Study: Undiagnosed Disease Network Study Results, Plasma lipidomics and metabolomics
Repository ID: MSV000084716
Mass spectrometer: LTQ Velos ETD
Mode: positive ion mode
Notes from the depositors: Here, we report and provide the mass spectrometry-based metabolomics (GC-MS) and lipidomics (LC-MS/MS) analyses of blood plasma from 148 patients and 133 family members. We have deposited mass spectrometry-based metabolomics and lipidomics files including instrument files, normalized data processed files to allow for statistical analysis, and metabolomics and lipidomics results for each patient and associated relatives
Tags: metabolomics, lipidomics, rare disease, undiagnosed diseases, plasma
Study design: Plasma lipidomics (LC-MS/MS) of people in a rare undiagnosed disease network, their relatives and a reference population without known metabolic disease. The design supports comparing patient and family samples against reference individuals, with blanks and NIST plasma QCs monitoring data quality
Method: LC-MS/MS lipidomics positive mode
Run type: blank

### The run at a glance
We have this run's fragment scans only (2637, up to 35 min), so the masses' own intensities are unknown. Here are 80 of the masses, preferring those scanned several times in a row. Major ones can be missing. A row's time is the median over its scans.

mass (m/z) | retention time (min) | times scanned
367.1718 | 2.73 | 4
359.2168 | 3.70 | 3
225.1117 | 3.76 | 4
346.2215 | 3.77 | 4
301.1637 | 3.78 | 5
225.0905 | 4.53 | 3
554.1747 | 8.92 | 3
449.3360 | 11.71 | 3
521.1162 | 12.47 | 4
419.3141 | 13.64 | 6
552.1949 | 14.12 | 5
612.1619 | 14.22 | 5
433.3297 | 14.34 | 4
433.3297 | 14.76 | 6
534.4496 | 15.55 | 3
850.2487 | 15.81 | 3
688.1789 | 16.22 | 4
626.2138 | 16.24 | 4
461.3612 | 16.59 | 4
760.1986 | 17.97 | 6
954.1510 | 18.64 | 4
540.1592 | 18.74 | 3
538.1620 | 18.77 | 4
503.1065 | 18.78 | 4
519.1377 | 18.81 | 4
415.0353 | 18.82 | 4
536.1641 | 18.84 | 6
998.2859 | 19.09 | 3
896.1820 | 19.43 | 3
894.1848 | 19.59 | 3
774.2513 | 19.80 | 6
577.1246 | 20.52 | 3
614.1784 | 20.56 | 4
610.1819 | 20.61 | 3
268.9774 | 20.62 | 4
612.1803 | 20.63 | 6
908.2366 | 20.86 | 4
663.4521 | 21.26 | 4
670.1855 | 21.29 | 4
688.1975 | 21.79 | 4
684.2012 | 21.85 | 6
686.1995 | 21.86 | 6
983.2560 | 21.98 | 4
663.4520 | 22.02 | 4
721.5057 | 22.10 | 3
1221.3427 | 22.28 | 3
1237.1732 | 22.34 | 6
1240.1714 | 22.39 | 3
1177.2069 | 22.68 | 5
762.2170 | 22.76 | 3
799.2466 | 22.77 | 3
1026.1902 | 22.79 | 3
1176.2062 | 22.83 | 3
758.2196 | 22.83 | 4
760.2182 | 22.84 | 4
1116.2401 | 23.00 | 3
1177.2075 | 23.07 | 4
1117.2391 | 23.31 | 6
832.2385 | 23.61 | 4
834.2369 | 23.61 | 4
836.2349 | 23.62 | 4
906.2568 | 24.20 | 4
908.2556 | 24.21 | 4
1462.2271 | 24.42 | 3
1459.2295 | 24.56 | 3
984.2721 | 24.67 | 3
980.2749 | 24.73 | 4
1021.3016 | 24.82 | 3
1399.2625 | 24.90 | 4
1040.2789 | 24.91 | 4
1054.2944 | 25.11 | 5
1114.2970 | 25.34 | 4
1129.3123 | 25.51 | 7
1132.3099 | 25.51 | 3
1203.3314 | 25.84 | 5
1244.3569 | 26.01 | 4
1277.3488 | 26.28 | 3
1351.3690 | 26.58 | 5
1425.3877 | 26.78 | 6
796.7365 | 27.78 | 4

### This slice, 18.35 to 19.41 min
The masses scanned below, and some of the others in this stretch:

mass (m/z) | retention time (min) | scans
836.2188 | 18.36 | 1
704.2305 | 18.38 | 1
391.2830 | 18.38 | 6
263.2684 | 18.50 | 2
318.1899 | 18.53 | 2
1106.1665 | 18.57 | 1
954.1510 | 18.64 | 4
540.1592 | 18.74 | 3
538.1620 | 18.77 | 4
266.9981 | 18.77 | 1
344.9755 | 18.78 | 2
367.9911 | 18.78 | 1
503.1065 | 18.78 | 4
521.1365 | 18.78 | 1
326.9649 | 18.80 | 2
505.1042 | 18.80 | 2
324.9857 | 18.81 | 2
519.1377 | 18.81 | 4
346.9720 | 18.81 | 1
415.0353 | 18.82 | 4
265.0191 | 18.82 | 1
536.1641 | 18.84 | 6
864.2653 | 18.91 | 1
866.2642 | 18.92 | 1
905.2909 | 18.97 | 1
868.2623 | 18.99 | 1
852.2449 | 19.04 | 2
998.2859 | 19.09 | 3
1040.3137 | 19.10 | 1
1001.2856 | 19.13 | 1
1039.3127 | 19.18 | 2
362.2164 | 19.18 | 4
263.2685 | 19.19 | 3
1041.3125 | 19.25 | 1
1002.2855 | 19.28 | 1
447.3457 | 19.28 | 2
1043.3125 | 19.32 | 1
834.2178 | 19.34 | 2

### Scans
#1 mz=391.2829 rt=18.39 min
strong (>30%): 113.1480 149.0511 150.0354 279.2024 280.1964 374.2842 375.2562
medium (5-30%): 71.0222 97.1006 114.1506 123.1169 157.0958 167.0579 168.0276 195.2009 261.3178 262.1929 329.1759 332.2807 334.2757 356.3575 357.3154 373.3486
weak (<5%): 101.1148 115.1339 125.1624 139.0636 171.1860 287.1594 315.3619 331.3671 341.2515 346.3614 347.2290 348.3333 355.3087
Tentative composition C24H39O4+. Some main peaks are unassigned, so the spectrum may be mixed.

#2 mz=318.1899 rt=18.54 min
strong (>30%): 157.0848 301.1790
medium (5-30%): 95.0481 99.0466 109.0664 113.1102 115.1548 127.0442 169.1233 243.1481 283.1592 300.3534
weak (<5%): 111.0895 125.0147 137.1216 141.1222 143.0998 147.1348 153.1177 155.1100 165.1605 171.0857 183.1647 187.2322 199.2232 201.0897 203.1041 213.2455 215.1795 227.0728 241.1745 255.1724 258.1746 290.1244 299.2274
Ion formula C15H28NO6+; adduct and structure open. A better scan would help confirm this. Some main peaks are unassigned, so the spectrum may be mixed.

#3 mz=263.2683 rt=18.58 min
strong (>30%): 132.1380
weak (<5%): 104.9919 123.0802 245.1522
Tentative composition C14H35N2O2+. (p = 0.74).
Peak assignments:
132.1380 = C7H18NO+

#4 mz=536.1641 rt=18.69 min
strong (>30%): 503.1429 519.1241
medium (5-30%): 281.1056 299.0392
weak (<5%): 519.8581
Reads as siloxane background ion. A better scan would help confirm this. (p = 0.93)

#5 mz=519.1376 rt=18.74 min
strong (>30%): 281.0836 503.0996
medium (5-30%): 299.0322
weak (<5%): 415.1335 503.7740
Reads as siloxane background ion. A better scan would help confirm this. (p = 0.93)

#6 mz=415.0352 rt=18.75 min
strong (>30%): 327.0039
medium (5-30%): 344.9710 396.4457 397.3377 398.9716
Reads as inorganic or metal-containing ion. A better scan would help confirm this. (p = 0.78)

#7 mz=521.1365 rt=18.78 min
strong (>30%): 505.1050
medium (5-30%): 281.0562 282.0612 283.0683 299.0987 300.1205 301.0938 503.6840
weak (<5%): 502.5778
Tentative formulas, best first: C27H25N2O7S+ 0.22.

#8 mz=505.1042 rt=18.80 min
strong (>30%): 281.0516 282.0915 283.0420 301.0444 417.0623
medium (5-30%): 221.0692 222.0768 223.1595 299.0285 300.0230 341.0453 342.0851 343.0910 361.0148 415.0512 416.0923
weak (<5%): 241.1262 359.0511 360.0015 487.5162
Reads as siloxane background ion. A better scan would help confirm this. (p = 0.93)

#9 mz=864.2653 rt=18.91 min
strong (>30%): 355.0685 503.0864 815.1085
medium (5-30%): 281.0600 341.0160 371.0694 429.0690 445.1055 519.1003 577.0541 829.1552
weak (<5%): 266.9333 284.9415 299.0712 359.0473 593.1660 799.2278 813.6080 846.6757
Reads as siloxane background ion. A better scan would help confirm this. (p = 0.93)

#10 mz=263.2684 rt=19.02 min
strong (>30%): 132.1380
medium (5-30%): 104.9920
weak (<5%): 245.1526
Tentative composition C14H35N2O2+. (p = 0.74).
Peak assignments:
132.1380 = C7H18NO+

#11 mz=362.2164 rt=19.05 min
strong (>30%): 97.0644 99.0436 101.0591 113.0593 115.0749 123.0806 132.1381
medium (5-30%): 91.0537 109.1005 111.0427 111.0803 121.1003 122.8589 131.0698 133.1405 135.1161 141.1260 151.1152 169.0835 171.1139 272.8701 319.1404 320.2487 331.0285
Ion formula C17H32NO7+; adduct and structure open. (p = 0.97).
Peak assignments:
91.0537 = C7H7+
97.0644 = C6H9O+
99.0436 = C5H7O2+
101.0591 = C5H9O2+
109.1005 = C8H13+
111.0803 = C7H11O+
113.0593 = C6H9O2+
115.0749 = C6H11O2+
121.1003 = C9H13+
123.0806 = C8H11O+
131.0698 = C6H11O3+
135.1161 = C10H15+

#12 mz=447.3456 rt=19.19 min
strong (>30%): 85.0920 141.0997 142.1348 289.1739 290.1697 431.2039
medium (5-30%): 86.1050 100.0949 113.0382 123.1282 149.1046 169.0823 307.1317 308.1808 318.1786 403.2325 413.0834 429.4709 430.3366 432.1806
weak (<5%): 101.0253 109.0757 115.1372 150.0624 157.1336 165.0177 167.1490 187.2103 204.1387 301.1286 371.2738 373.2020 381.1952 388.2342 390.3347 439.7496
Tentative composition C28H47O4+. Some main peaks are unassigned, so the spectrum may be mixed.

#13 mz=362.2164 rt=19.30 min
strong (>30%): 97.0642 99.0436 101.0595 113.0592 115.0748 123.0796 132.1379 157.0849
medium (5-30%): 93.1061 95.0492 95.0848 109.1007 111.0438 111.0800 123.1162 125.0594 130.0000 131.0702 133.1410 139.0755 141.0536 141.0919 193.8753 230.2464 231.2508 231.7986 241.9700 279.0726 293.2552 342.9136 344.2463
Ion formula C17H32NO7+; adduct and structure open. (p = 0.97).
Peak assignments:
95.0492 = C6H7O+
95.0848 = C7H11+
97.0642 = C6H9O+
99.0436 = C5H7O2+
101.0595 = C5H9O2+
109.1007 = C8H13+
111.0438 = C6H7O2+
111.0800 = C7H11O+
113.0592 = C6H9O2+
115.0748 = C6H11O2+
123.0796 = C8H11O+
123.1162 = C9H15+
125.0594 = C7H9O2+
131.0702 = C6H11O3+
139.0755 = C8H11O2+
141.0536 = C7H9O3+
157.0849 = C8H13O3+
230.2464 = C14H32NO+

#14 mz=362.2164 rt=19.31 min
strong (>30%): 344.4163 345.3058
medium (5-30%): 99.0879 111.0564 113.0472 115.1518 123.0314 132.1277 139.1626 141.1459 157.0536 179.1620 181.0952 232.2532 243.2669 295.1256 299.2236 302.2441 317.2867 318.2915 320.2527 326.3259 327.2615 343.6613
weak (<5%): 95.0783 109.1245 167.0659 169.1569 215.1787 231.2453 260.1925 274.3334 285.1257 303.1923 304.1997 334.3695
Ion formula C17H32NO7+; adduct and structure open. A better scan would help confirm this.

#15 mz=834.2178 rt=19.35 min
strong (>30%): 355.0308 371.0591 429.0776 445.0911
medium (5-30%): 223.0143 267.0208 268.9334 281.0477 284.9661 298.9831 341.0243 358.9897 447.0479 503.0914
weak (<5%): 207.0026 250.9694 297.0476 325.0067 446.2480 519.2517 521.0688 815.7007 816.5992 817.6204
Reads as siloxane background ion. A better scan would help confirm this. (p = 0.93)

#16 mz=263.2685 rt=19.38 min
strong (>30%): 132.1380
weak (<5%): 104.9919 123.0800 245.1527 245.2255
Tentative composition C14H35N2O2+. (p = 0.74).
Peak assignments:
132.1380 = C7H18NO+

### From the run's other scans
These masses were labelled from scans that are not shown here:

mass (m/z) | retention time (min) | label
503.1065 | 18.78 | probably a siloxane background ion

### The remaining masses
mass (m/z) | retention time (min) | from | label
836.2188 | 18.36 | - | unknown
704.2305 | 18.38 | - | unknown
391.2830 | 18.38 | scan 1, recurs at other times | tentatively C24H39O4+ (the spectrum may be mixed) (perhaps background, or a peak's tail)
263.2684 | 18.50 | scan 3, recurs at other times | tentatively C14H35N2O2+ (perhaps background, or a peak's tail)
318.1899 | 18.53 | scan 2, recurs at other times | probably C15H28NO6+ (the spectrum may be mixed) (perhaps background, or a peak's tail)
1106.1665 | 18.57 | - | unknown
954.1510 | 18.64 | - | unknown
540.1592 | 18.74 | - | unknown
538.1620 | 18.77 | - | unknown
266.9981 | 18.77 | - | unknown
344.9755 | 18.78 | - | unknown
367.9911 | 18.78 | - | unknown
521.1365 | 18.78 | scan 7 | unknown
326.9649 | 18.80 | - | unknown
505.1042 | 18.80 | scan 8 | probably a siloxane background ion
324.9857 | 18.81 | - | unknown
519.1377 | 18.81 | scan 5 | probably a siloxane background ion
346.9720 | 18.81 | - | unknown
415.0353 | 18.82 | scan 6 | probably an inorganic or metal-containing ion
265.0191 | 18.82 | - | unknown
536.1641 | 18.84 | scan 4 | probably a siloxane background ion
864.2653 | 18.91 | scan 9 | probably a siloxane background ion
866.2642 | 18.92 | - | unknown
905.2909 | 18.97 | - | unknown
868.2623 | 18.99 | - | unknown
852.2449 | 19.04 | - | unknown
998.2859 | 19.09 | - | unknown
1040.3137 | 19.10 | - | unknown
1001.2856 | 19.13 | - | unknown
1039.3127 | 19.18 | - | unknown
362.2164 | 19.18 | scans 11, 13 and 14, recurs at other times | C17H32NO7+ (perhaps background, or a peak's tail)
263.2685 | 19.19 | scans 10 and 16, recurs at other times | tentatively C14H35N2O2+ (perhaps background, or a peak's tail)
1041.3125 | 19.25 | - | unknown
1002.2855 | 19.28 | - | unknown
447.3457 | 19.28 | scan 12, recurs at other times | tentatively C28H47O4+ (the spectrum may be mixed) (perhaps background, or a peak's tail)
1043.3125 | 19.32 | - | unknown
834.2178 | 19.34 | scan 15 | probably a siloxane background ion